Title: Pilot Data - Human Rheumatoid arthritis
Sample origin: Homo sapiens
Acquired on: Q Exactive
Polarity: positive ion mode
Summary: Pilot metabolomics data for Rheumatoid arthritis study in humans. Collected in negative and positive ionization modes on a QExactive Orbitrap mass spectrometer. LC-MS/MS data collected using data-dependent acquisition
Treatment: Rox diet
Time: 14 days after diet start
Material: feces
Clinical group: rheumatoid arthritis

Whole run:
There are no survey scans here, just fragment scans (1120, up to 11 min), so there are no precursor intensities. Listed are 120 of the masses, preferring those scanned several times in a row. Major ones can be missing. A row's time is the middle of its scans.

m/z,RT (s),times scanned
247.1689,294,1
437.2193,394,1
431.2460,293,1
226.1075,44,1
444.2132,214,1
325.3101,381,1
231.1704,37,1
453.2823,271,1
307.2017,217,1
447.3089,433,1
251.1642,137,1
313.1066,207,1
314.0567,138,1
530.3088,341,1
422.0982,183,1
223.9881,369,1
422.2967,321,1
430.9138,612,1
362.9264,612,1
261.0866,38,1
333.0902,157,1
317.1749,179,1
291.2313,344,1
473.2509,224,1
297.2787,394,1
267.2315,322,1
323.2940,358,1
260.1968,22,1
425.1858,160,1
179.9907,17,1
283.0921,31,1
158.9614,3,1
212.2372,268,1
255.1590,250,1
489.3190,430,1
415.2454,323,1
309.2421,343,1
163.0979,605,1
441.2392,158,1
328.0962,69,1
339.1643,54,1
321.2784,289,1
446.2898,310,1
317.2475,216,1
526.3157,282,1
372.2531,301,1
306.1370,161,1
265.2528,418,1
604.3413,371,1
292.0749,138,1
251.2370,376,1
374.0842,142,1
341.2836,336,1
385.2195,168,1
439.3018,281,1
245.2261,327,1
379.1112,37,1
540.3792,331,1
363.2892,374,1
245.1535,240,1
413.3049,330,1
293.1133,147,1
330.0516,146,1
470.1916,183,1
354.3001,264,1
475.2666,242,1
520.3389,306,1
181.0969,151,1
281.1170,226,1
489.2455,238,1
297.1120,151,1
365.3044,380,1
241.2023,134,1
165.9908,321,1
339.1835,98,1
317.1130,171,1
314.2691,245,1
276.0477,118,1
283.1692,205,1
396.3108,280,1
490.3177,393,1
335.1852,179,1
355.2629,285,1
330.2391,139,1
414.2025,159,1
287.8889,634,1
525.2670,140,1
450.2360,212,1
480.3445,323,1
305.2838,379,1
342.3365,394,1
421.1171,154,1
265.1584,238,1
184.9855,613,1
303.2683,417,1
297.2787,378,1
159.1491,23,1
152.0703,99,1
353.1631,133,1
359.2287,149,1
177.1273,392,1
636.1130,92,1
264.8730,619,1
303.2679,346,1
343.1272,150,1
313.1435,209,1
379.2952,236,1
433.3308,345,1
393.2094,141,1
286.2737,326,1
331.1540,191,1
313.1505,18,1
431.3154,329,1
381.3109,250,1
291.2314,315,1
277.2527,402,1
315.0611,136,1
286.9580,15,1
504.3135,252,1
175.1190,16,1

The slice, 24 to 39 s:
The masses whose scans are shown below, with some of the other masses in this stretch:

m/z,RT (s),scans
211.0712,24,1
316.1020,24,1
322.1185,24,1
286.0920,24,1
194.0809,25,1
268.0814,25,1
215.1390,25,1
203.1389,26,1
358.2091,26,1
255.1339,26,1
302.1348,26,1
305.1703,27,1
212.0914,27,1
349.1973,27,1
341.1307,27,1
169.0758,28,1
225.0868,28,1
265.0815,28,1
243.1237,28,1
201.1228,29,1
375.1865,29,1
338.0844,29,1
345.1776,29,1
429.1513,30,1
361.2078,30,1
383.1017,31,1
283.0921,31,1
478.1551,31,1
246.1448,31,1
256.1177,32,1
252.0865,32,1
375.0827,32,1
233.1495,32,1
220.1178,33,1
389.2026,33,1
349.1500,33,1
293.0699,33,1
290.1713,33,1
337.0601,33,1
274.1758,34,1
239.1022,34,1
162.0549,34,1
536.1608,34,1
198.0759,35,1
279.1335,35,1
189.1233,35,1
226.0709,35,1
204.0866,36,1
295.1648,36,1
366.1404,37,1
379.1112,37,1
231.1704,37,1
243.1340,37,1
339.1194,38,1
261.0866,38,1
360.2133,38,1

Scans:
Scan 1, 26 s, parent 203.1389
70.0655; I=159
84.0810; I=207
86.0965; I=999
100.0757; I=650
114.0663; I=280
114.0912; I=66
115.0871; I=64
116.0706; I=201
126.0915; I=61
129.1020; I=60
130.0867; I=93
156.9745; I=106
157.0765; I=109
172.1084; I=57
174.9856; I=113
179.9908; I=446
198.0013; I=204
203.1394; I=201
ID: Ion formula C9H19N2O3+; adduct and structure open. (p = 0.99). Likely class: Carboxylic acids and derivatives.
Annotated peaks: 70.0655 C4H8N+; 84.0810 C5H10N+; 86.0965 C5H12N+; 100.0757 C5H10NO+; 114.0912 C6H12NO+ (C3H7NO2 lost); 115.0871 C5H11N2O+ (C4H8O2 lost); 116.0706 C5H10NO2+ (C4H9NO lost); 126.0915 C7H12NO+ (C2H7NO2 lost); 129.1020 C6H13N2O+ (C3H6O2 lost); 130.0867 C6H12NO2+ (C3H7NO lost); 203.1394 C9H19N2O3+ (precursor)

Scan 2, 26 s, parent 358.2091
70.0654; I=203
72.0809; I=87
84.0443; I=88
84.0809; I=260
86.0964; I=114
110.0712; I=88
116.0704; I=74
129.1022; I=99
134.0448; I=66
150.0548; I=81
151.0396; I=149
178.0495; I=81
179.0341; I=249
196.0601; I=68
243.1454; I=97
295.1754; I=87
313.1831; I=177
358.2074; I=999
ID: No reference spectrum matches. No confident formula. Fragments with one fitting formula: 129.1022 C6H13N2O+, 116.0704 C5H10NO2+, 110.0712 C5H8N3+, 86.0964 C5H12N+, 84.0809 C5H10N+, 84.0443 C4H6NO+, 72.0809 C4H10N+, 70.0654 C4H8N+. Often a marker: 110.0712 (histidine immonium), 86.0964 (leucine or isoleucine immonium), 84.0809 (lysine or pipecolate immonium); isomers are possible.

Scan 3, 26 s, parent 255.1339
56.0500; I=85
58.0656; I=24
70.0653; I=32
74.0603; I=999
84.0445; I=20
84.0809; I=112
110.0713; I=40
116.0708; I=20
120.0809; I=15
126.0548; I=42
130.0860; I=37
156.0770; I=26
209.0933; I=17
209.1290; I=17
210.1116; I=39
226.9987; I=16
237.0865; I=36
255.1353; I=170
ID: Likely formula C12H18N2O4 ([M+H]+, ion C12H19N2O4+). (p = 0.82).
Annotated peaks: 56.0500 C3H6N+; 74.0603 C3H8NO+; 84.0809 C5H10N+; 126.0548 C6H8NO2+; 255.1353 C12H19N2O4+ (precursor)
Ranked candidates for C12H18N2O4 [M+H]+: CC(O)C(N)C(=O)NCCc1ccc(O)c(O)c1 (in silico): 14%; Pyridosine, Cc1cc(=O)c(O)cn1CCCCC(N)C(=O)O: 5%; none of these: 81%

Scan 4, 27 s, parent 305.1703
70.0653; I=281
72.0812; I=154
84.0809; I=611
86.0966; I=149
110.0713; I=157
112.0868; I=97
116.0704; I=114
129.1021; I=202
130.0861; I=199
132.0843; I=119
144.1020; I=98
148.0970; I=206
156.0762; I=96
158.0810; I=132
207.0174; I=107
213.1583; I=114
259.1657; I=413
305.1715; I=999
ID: Ion formula probably C13H25N2O6+. (p = 0.67). Likely class: Carboxylic acids and derivatives.
Annotated peaks: 70.0653 C4H8N+; 72.0812 C4H10N+; 84.0809 C5H10N+; 86.0966 C5H12N+; 116.0704 C5H10NO2+; 129.1021 C6H13N2O+; 130.0861 C6H12NO2+; 144.1020 C7H14NO2+; 148.0970 C6H14NO3+; 158.0810 C7H12NO3+; 259.1657 C12H23N2O4+ (CH2O2 lost); 305.1715 C13H25N2O6+ (precursor)

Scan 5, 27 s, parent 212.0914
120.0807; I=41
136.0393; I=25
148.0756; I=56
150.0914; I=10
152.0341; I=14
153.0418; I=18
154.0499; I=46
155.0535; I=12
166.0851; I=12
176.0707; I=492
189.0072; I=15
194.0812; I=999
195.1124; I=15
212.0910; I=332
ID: Likely CC(O)CNc1cc(C(=O)O)ccc1O (C10H13NO4, [M+H]+). (p = 0.71). Likely class: Benzene and substituted derivatives.
Annotated peaks: 120.0807 C8H10N+ (C2H4O4 lost); 148.0756 C9H10NO+ (CH2O2 + H2O lost); 154.0499 C7H8NO3+ (*Nc1cc(C(=O)O)ccc1O); 176.0707 C10H10NO2+ (2 H2O lost); 194.0812 C10H12NO3+ (H2O lost); 212.0910 C10H14NO4+ (precursor)
Ranked candidates for C10H13NO4 [M+H]+: CC(O)CNc1cc(C(=O)O)ccc1O: 71%; none of these: 29%

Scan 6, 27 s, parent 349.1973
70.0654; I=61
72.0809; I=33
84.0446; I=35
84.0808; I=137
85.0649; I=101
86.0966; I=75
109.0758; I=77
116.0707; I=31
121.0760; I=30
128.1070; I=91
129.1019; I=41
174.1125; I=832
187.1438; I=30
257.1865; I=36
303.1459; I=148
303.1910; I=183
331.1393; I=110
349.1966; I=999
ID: Likely formula C15H28N2O7 ([M+H]+, ion C15H29N2O7+). (p = 0.86). Likely class: Carboxylic acids and derivatives.
Annotated peaks: 70.0654 C4H8N+; 84.0446 C4H6NO+; 84.0808 C5H10N+; 85.0649 C5H9O+; 86.0966 C5H12N+; 109.0758 C6H9N2+; 128.1070 C7H14NO+; 129.1019 C6H13N2O+; 174.1125 C8H16NO3+; 257.1865 C13H25N2O3+ (C2H4O4 lost); 303.1910 C14H27N2O5+ (CH2O2 lost); 349.1966 C15H29N2O7+ (precursor)

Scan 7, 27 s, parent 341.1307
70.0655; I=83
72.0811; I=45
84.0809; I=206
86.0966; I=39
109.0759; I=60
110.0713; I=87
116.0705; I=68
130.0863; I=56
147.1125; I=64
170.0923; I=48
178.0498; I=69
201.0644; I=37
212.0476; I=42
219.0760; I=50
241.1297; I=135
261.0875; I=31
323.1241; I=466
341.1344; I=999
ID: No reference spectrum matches. No confident formula. Fragments with one fitting formula: 147.1125 C6H15N2O2+, 130.0863 C6H12NO2+, 116.0705 C5H10NO2+, 110.0713 C5H8N3+, 109.0759 C6H9N2+, 86.0966 C5H12N+, 84.0809 C5H10N+, 72.0811 C4H10N+, 70.0655 C4H8N+. Often a marker: 110.0713 (histidine immonium), 84.0809 (lysine or pipecolate immonium), 70.0655 (proline immonium); isomers are possible.

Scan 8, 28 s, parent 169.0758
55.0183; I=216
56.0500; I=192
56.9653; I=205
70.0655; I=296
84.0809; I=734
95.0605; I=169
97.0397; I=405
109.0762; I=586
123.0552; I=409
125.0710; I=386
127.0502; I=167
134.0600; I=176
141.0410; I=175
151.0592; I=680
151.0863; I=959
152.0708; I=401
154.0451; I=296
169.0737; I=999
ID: Ion formula probably C11H9N2+. This spectrum alone may not be enough to confirm it.

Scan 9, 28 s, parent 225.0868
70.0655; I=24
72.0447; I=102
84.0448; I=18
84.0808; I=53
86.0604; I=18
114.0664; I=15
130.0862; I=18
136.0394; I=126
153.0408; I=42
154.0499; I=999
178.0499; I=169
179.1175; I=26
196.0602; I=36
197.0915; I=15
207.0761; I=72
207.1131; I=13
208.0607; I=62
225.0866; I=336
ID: Ion formula C10H13N2O4+; adduct and structure open. (p = 1.00).
Annotated peaks: 72.0447 C3H6NO+; 84.0808 C5H10N+; 136.0394 C7H6NO2+ (C3H7NO2 lost); 154.0499 C7H8NO3+ (C3H5NO lost); 178.0499 C9H8NO3+ (CH5NO lost); 207.0761 C10H11N2O3+ (H2O lost); 208.0607 C10H10NO4+ (NH3 lost); 225.0866 C10H13N2O4+ (precursor)

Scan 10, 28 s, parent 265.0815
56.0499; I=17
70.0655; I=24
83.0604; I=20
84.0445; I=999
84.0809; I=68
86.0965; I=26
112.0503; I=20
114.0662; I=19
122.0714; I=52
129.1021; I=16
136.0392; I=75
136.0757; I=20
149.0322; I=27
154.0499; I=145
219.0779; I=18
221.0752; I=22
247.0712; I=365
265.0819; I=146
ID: Ion formula C12H13N2O5+; adduct and structure open. (p = 1.00).
Annotated peaks: 84.0445 C4H6NO+; 136.0392 C7H6NO2+; 154.0499 C7H8NO3+; 247.0712 C12H11N2O4+ (H2O lost); 265.0819 C12H13N2O5+ (precursor)
Ranked candidates for C12H12N2O5 [M+H]+: O=C1CCC(C(=O)Nc2ccc(O)c(C(=O)O)c2)N1: 11%; O=C1CCC(C(=O)Nc2cc(C(=O)O)ccc2O)N1: 4%; none of these: 85%

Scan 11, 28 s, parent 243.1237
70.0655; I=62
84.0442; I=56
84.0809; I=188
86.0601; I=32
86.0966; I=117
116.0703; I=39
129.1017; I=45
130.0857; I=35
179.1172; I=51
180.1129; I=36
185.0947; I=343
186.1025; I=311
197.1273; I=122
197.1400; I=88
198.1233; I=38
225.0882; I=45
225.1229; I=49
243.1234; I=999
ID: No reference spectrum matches. Formula candidates: C13H15N4O+ 0.70. The first would be C13H14N4O as [M+H]+. If C13H15N4O+: fragments: 186.1025 C11H12N3+, 86.0601 C4H8NO+, 84.0809 C5H10N+, 84.0442 C4H6NO+, 70.0655 C4H8N+.

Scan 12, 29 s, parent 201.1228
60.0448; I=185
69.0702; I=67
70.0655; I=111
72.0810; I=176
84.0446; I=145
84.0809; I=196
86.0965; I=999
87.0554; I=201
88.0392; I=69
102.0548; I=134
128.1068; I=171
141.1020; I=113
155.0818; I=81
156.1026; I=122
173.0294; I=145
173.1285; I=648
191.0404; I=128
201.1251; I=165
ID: Ion formula C9H17N2O3+; adduct and structure open. (p = 1.00). Likely class: Carboxylic acids and derivatives.
Annotated peaks: 60.0448 C2H6NO+; 69.0702 C5H9+; 70.0655 C4H8N+; 72.0810 C4H10N+; 84.0446 C4H6NO+; 84.0809 C5H10N+; 86.0965 C5H12N+; 87.0554 C3H7N2O+; 88.0392 C3H6NO2+; 102.0548 C4H8NO2+ (C5H9NO lost); 128.1068 C7H14NO+ (C2H3NO2 lost); 141.1020 C7H13N2O+ (C2H4O2 lost); 155.0818 C7H11N2O2+ (C2H6O lost); 156.1026 C8H14NO2+ (CH3NO lost); 173.1285 C8H17N2O2+ (CO lost); 201.1251 C9H17N2O3+ (precursor)

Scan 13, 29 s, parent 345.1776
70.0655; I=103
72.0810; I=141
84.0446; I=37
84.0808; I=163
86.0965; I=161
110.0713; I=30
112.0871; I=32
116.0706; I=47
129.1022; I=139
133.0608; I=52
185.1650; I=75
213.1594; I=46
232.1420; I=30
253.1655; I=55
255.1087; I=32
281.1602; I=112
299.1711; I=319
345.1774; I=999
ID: Ion formula probably C14H25N4O6+. (p = 0.72).
Annotated peaks: 70.0655 C4H8N+; 72.0810 C4H10N+; 84.0446 C4H6NO+; 84.0808 C5H10N+; 86.0965 C5H12N+; 110.0713 C5H8N3+; 112.0871 C5H10N3+; 116.0706 C5H10NO2+; 129.1022 C6H13N2O+; 133.0608 C4H9N2O3+; 185.1650 C10H21N2O+; 213.1594 C11H21N2O2+; 255.1087 C10H15N4O4+ (C4H10O2 lost); 281.1602 C13H21N4O3+ (CH2O2 + H2O lost); 299.1711 C13H23N4O4+ (CH2O2 lost); 345.1774 C14H25N4O6+ (precursor)

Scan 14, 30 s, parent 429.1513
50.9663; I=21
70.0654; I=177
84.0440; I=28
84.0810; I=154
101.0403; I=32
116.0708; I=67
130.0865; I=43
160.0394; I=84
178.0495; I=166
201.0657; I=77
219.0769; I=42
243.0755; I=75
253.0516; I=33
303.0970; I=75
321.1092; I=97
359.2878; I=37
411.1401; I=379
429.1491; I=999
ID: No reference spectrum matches. No confident formula. Precursor loses H2O to 411.1401. Fragments with one fitting formula: 130.0865 C6H12NO2+, 116.0708 C5H10NO2+, 84.0810 C5H10N+, 84.0440 C4H6NO+, 70.0654 C4H8N+. Often a marker: 84.0810 (lysine or pipecolate immonium), 70.0654 (proline immonium); isomers are possible.

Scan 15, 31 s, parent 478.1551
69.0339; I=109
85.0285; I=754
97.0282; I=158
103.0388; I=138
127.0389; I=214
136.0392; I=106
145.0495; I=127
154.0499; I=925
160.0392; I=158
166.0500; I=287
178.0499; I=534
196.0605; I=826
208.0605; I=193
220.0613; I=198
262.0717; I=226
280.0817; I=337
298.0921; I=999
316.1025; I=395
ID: Ion formula C19H28NO13+; adduct and structure open. (p = 1.00). Likely class: Benzene and substituted derivatives.
Annotated peaks: 69.0339 C4H5O+; 85.0285 C4H5O2+; 97.0282 C5H5O2+; 103.0388 C4H7O3+; 127.0389 C6H7O3+; 136.0392 C7H6NO2+; 145.0495 C6H9O4+; 154.0499 C7H8NO3+; 160.0392 C9H6NO2+; 166.0500 C8H8NO3+; 178.0499 C9H8NO3+; 196.0605 C9H10NO4+; 208.0605 C10H10NO4+; 220.0613 C11H10NO4+; 262.0717 C13H12NO5+; 280.0817 C13H14NO6+; 298.0921 C13H16NO7+; 316.1025 C13H18NO8+

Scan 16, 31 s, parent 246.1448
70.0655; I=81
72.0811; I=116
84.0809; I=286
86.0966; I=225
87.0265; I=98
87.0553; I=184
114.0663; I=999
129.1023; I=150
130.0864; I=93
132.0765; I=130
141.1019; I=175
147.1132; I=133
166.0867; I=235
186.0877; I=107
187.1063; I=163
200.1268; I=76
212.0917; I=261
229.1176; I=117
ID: Likely formula C10H19N3O4 ([M+H]+, ion C10H20N3O4+). (p = 0.72). Likely class: Carboxylic acids and derivatives.
Annotated peaks: 70.0655 C4H8N+; 72.0811 C4H10N+; 84.0809 C5H10N+; 86.0966 C5H12N+; 87.0553 C3H7N2O+; 114.0663 C4H8N3O+; 129.1023 C6H13N2O+; 130.0864 C6H12NO2+; 132.0765 C4H10N3O2+; 141.1019 C7H13N2O+; 147.1132 C6H15N2O2+ (C4H5NO2 lost); 166.0867 C9H12NO2+; 186.0877 C7H12N3O3+ (C3H8O lost); 229.1176 C10H17N2O4+ (NH3 lost)
Ranked candidates for C10H19N3O4 [M+H]+: Asn-Leu, CC(C)CC(NC(=O)C(N)CC(N)=O)C(=O)O: 15%; Asparaginyl-Isoleucine, CCC(C)C(NC(=O)C(N)CC(N)=O)C(=O)O: 11%; 2-[(2,4-diamino-4-oxobutanoyl)amino]hexanoic acid, CCCCC(NC(=O)C(N)CC(N)=O)C(=O)O: 5%; none of these: 69%

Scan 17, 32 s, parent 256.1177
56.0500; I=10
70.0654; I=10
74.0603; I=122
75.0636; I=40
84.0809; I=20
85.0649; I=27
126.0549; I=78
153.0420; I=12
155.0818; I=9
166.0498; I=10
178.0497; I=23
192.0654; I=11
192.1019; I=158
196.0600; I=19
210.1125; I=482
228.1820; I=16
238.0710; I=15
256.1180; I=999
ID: Likely formula C12H17NO5 ([M+H]+, ion C12H18NO5+). (p = 0.84).
Annotated peaks: 74.0603 C3H8NO+; 84.0809 C5H10N+; 85.0649 C5H9O+; 126.0549 C6H8NO2+; 178.0497 C9H8NO3+; 192.1019 C11H14NO2+ (CH2O2 + H2O lost); 210.1125 C11H16NO3+ (CH2O2 lost); 256.1180 C12H18NO5+ (precursor)

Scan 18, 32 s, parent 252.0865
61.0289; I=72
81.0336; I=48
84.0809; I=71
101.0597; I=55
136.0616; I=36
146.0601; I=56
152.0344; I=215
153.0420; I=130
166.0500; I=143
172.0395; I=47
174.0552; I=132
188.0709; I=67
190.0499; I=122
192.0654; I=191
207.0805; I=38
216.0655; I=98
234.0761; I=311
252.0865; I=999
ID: Ion formula C12H14NO5+; adduct and structure open. (p = 0.99).
Annotated peaks: 61.0289 C2H5O2+; 81.0336 C5H5O+; 84.0809 C5H10N+; 101.0597 C5H9O2+; 146.0601 C9H8NO+; 152.0344 C7H6NO3+; 153.0420 C7H7NO3+•; 166.0500 C8H8NO3+ (C4H6O2 lost); 172.0395 C10H6NO2+; 174.0552 C10H8NO2+ (C2H6O3 lost); 188.0709 C11H10NO2+ (CH2O2 + H2O lost); 190.0499 C10H8NO3+ (C2H6O2 lost); 192.0654 C10H10NO3+ (C2H4O2 lost); 216.0655 C12H10NO3+ (2 H2O lost); 234.0761 C12H12NO4+ (H2O lost); 252.0865 C12H14NO5+ (precursor)

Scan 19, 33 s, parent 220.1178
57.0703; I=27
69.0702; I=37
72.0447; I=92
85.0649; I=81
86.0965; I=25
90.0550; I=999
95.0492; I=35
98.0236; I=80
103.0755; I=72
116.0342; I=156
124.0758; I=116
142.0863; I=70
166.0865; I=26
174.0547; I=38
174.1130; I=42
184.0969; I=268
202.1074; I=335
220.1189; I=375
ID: Neutral formula C9H17NO5 ([M+H]+); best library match pantothenic acid, SMILES CC(C)(CO)C(O)C(=O)NCCC(=O)O. Compound class: Organic oxygen compounds / Organooxygen compounds.
Annotated peaks: 57.0703 C4H9+; 69.0702 C5H9+; 72.0447 C3H6NO+; 85.0649 C5H9O+; 86.0965 C5H12N+; 90.0550 C3H8NO2+; 95.0492 C6H7O+; 98.0236 C4H4NO2+; 103.0755 C5H11O2+ (*C(O)C(C)(C)CO); 116.0342 C4H6NO3+ (*C(=O)NCCC(=O)O); 124.0758 C7H10NO+; 142.0863 C7H12NO2+ (C2H6O3 lost); 166.0865 C9H12NO2+ (3 H2O lost); 174.1130 C8H16NO3+ (CH2O2 lost); 184.0969 C9H14NO3+ (2 H2O lost); 202.1074 C9H16NO4+ (H2O lost); 220.1189 C9H18NO5+ (precursor)

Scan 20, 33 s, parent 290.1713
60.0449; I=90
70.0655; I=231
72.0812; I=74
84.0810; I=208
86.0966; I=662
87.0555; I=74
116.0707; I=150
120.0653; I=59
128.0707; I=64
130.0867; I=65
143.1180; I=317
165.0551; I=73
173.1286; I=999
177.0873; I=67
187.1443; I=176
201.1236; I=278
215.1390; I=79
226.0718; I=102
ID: Likely formula C12H23N3O5 ([M+H]+, ion C12H24N3O5+). (p = 0.93).
Annotated peaks: 60.0449 C2H6NO+; 70.0655 C4H8N+; 72.0812 C4H10N+; 84.0810 C5H10N+; 86.0966 C5H12N+; 87.0555 C3H7N2O+; 116.0707 C5H10NO2+; 120.0653 C4H10NO3+; 128.0707 C6H10NO2+; 130.0867 C6H12NO2+; 143.1180 C7H15N2O+; 165.0551 C9H9O3+; 173.1286 C8H17N2O2+; 177.0873 C6H13N2O4+; 187.1443 C9H19N2O2+; 201.1236 C9H17N2O3+ (C3H7NO2 lost); 215.1390 C10H19N2O3+ (C2H5NO2 lost)
Ranked candidates for C12H23N3O5 [M+H]+: Gly-Thr-Ile, CCC(C)C(NC(=O)C(NC(=O)CN)C(C)O)C(=O)O: 8%; Ser-Ala-Ile, CCC(C)C(NC(=O)C(C)NC(=O)C(N)CO)C(=O)O: 4%; Gly-Ile-Thr, CCC(C)C(NC(=O)CN)C(=O)NC(C(=O)O)C(C)O: 4%; none of these: 84%

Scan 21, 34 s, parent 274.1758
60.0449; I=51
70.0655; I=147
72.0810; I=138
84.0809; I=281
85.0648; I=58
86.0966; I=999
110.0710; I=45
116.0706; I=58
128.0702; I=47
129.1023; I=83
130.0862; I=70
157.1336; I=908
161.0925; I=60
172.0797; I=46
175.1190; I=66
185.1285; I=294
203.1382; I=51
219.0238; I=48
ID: Likely formula C12H23N3O4 ([M+H]+, ion C12H24N3O4+). (p = 0.98). Likely class: Polypeptides.
Annotated peaks: 60.0449 C2H6NO+; 70.0655 C4H8N+; 72.0810 C4H10N+; 84.0809 C5H10N+; 85.0648 C5H9O+; 86.0966 C5H12N+; 110.0710 C5H8N3+; 116.0706 C5H10NO2+; 128.0702 C6H10NO2+; 129.1023 C6H13N2O+; 130.0862 C6H12NO2+; 157.1336 C8H17N2O+; 161.0925 C6H13N2O3+; 185.1285 C9H17N2O2+ (C3H7NO2 lost); 203.1382 C9H19N2O3+ (C3H5NO lost)
Ranked candidates for C12H23N3O4 [M+H]+: Ile-Ala-Ala, CCC(C)C(N)C(=O)NC(C)C(=O)NC(C)C(=O)O: 15%; Leu-Ala-Ala, CC(C)CC(N)C(=O)NC(C)C(=O)NC(C)C(=O)O: 11%; none of these: 74%

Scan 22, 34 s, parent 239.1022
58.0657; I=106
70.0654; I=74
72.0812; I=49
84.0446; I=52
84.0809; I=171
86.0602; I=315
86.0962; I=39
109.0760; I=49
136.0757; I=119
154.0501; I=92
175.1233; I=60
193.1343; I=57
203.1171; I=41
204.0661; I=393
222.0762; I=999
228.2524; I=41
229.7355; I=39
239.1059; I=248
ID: Likely formula C11H14N2O4 ([M+H]+, ion C11H15N2O4+). (p = 0.95).
Annotated peaks: 58.0657 C3H8N+; 70.0654 C4H8N+; 72.0812 C4H10N+; 84.0446 C4H6NO+; 84.0809 C5H10N+; 86.0602 C4H8NO+; 109.0760 C6H9N2+; 136.0757 C8H10NO+; 154.0501 C7H8NO3+ (C4H7NO lost); 204.0661 C11H10NO3+ (H2O + NH3 lost); 222.0762 C11H12NO4+ (NH3 lost)
Ranked candidates for C11H14N2O4 [M+H]+: 5-(4-aminobutanoylamino)-2-hydroxybenzoic acid, NCCCC(=O)Nc1ccc(O)c(C(=O)O)c1: 38%; 3-(4-aminobutanoylamino)-4-hydroxybenzoic acid, NCCCC(=O)Nc1cc(C(=O)O)ccc1O: 16%; 4-(4-aminobutanoylamino)-2-hydroxybenzoic acid, NCCCC(=O)Nc1ccc(C(=O)O)c(O)c1: 3%; none of these: 43%

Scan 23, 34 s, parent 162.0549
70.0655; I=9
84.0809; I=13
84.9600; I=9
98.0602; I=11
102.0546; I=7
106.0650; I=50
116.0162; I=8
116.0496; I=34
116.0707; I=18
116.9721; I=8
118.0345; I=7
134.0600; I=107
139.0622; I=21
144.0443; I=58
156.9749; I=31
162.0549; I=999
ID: Ion formula C9H8NO2+; adduct and structure open. (p = 1.00). Likely class: Quinolines and derivatives. May be an in-source fragment.
Annotated peaks: 106.0650 C7H8N+ (C2O2 lost); 116.0496 C8H6N+ (CH2O2 lost); 134.0600 C8H8NO+ (CO lost); 144.0443 C9H6NO+ (H2O lost); 162.0549 C9H8NO2+ (precursor)

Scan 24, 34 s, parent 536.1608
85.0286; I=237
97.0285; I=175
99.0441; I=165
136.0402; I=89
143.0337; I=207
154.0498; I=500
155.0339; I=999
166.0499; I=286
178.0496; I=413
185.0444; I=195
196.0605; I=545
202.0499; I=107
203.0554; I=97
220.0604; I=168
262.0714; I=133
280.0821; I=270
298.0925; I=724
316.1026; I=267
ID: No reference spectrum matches. No confident formula. Fragments with one fitting formula: 155.0339 C7H7O4+, 154.0498 C7H8NO3+, 143.0337 C6H7O4+, 99.0441 C5H7O2+, 97.0285 C5H5O2+, 85.0286 C4H5O2+.

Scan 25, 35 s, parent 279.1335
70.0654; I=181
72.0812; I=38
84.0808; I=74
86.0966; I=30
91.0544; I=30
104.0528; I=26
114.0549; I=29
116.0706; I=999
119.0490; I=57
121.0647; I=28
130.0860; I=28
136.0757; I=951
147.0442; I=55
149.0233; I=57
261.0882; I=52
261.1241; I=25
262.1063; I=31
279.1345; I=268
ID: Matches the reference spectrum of tyrosyl-proline. Formula C14H18N2O4, ion [M+H]+, structure C(=O)(O)C1CCCN1C(=O)C(N)Cc1ccc(O)cc1. Belongs to Organic acids and derivatives > Carboxylic acids and derivatives.
Annotated peaks: 70.0654 C4H8N+ pyrrolinium (proline/pyrrolidine immonium); 72.0812 C4H10N+; 84.0808 C5H10N+; 86.0966 C5H12N+; 91.0544 C7H7+ benzyl/tropylium; 114.0549 C5H8NO2+ (*N1CCCC1C(=O)O); 116.0706 C5H10NO2+ (*N1CCCC1C(=O)O); 119.0490 C8H7O+; 121.0647 C8H9O+; 136.0757 C8H10NO+ tyrosine immonium; 147.0442 C9H7O2+; 149.0233 C8H5O3+; 261.1241 C14H17N2O3+ (H2O lost); 279.1345 C14H19N2O4+ (precursor)

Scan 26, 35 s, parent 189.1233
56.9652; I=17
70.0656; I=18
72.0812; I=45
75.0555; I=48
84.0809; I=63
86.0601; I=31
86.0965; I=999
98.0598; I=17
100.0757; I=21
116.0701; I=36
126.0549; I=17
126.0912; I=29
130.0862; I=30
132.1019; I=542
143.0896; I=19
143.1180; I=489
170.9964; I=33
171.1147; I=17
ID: Ion formula C8H17N2O3+; adduct and structure open. (p = 1.00). Likely class: Carboxylic acids and derivatives.
Annotated peaks: 72.0812 C4H10N+; 75.0555 C2H7N2O+; 84.0809 C5H10N+; 86.0965 C5H12N+; 132.1019 C6H14NO2+ (C2H3NO lost); 143.1180 C7H15N2O+ (CH2O2 lost)

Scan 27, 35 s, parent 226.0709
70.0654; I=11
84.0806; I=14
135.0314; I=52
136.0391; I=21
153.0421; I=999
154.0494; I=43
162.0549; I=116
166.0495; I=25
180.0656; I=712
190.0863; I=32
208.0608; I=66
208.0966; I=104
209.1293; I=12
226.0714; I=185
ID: Ion formula C10H12NO5+; adduct and structure open. (p = 1.00). Likely class: Carboxylic acids and derivatives.
Annotated peaks: 153.0421 C7H7NO3+•; 154.0494 C7H8NO3+ (C3H4O2 lost); 162.0549 C9H8NO2+ (CH2O2 + H2O lost); 180.0656 C9H10NO3+ (CH2O2 lost); 208.0608 C10H10NO4+ (H2O lost); 226.0714 C10H12NO5+ (precursor)

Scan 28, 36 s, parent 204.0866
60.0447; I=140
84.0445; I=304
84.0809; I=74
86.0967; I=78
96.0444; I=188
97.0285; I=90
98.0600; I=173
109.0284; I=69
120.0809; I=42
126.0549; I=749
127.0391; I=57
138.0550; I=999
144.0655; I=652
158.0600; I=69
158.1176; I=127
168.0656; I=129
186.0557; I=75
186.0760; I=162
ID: Ion formula C8H14NO5+; adduct and structure open. (p = 1.00). Likely class: Organooxygen compounds.
Annotated peaks: 60.0447 C2H6NO+; 84.0445 C4H6NO+; 84.0809 C5H10N+; 86.0967 C5H12N+; 96.0444 C5H6NO+; 97.0285 C5H5O2+; 98.0600 C5H8NO+; 109.0284 C6H5O2+; 126.0549 C6H8NO2+ (C2H6O3 lost); 127.0391 C6H7O3+ (C2H7NO2 lost); 138.0550 C7H8NO2+; 144.0655 C6H10NO3+ (C2H4O2 lost); 168.0656 C8H10NO3+ (2 H2O lost); 186.0760 C8H12NO4+ (H2O lost)

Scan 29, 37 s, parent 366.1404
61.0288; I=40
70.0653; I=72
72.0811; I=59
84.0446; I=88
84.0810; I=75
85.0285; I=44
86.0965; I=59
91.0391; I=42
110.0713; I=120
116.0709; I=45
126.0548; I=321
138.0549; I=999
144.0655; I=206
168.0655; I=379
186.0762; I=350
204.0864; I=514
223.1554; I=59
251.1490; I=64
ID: [M+H-H2O]+ of C14H25NO11: Gal.beta.1-4GlcNAc, CC(=O)NC1C(O)OC(CO)C(OC2OC(CO)C(O)C(O)C2O)C1O, or an isomer much like it. (p = 0.92). Likely class: Organooxygen compounds.
Annotated peaks: 70.0653 C4H8N+; 72.0811 C4H10N+; 84.0446 C4H6NO+; 84.0810 C5H10N+; 85.0285 C4H5O2+; 86.0965 C5H12N+; 91.0391 C3H7O3+; 116.0709 C5H10NO2+; 126.0548 C6H8NO2+; 138.0549 C7H8NO2+; 144.0655 C6H10NO3+; 168.0655 C8H10NO3+; 186.0762 C8H12NO4+; 204.0864 C8H14NO5+; 251.1490 C11H23O6+
Ranked candidates for C14H25NO11 [M+H-H2O]+: Gal.beta.1-4GlcNAc, CC(=O)NC1C(O)OC(CO)C(OC2OC(CO)C(O)C(O)C2O)C1O: 32%; Glycan Lacto-N-biose, CC(=O)NC1C(O)OC(CO)C(O)C1OC1OC(CO)C(O)C(O)C1O: 6%; none of these: 62%

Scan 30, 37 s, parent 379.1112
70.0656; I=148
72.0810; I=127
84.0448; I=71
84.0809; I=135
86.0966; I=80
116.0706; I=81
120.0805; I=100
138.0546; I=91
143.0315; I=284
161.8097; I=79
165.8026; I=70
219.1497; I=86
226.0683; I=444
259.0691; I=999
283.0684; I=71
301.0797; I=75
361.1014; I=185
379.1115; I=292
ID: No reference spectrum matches. Formula candidates: C10H24N2O11P+ 0.46. Precursor loses H2O to 361.1014. Fragments with one fitting formula: 138.0546 C7H8NO2+, 120.0805 C8H10N+, 116.0706 C5H10NO2+, 86.0966 C5H12N+, 84.0809 C5H10N+, 84.0448 C4H6NO+, 72.0810 C4H10N+, 70.0656 C4H8N+.

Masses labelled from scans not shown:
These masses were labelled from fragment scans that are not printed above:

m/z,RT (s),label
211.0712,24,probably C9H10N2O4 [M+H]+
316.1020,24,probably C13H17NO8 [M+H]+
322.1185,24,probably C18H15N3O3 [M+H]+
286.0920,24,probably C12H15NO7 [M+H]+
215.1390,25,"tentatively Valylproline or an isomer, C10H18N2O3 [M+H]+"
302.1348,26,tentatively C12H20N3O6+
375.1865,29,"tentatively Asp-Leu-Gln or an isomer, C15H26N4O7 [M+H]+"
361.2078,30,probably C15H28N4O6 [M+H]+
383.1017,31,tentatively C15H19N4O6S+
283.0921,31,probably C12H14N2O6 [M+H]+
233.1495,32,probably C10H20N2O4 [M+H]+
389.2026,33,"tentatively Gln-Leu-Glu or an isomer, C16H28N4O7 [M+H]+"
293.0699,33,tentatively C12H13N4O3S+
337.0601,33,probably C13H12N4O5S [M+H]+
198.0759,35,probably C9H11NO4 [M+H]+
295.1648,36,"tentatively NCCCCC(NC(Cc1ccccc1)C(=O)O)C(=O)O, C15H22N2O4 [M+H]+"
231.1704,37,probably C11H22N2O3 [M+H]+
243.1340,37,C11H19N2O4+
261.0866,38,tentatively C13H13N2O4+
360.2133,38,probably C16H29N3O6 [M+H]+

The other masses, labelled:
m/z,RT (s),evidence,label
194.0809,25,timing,probably [M+H-H2O]+ of the molecule that gives 212.0914 (likely CC(O)CNc1cc(C(=O)O)ccc1O)
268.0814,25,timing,probably [M+H-H2O]+ of the molecule that gives 286.0920 (C12H15NO7)
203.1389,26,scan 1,C9H19N2O3+
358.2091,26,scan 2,no label
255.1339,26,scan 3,probably C12H18N2O4 [M+H]+
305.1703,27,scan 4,tentatively C13H25N2O6+
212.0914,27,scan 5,"likely CC(O)CNc1cc(C(=O)O)ccc1O, C10H13NO4 [M+H]+"
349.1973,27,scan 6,probably C15H28N2O7 [M+H]+
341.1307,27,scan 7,no label
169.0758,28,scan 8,tentatively C11H9N2+
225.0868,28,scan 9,C10H13N2O4+
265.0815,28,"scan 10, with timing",probably [M+H-H2O]+ of the molecule that gives 283.0921 (C12H14N2O6)
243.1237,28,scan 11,no label
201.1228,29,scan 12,C9H17N2O3+
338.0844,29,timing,probably [M+Na]+ of the molecule that gives 316.1020 (C13H17NO8)
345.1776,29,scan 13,tentatively C14H25N4O6+
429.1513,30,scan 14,no label
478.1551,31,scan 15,C19H28NO13+
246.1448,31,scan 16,probably C10H19N3O4 [M+H]+
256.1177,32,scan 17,probably C12H17NO5 [M+H]+
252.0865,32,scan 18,C12H14NO5+
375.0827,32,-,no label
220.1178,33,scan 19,"putatively pantothenic acid, C9H17NO5 [M+H]+"
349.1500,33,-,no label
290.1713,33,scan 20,probably C12H23N3O5 [M+H]+
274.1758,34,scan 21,probably C12H23N3O4 [M+H]+
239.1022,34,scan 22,probably C11H14N2O4 [M+H]+
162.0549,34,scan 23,C9H8NO2+
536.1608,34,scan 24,no label
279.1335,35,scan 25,"putatively tyrosyl-proline, C14H18N2O4 [M+H]+"
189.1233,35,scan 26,C8H17N2O3+
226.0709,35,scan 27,C10H12NO5+
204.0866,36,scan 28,C8H14NO5+
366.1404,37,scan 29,"Gal.beta.1-4GlcNAc or an isomer, C14H25NO11 [M+H-H2O]+"
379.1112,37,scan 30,no label
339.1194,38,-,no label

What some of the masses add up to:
- At 24 s, 2 masses probably come from one molecule, C13H17NO8: 316.1020 [M+H]+ and 338.0844 [M+Na]+.
- At 24 s, 2 masses probably come from one molecule, C12H15NO7: 286.0920 [M+H]+ and 268.0814 [M+H-H2O]+.
- At 27 s, 2 masses probably come from one molecule, likely CC(O)CNc1cc(C(=O)O)ccc1O (C10H13NO4): 212.0914 [M+H]+ and 194.0809 [M+H-H2O]+.
- At 31 s, 2 masses probably come from one molecule, C12H14N2O6: 283.0921 [M+H]+ and 265.0815 [M+H-H2O]+.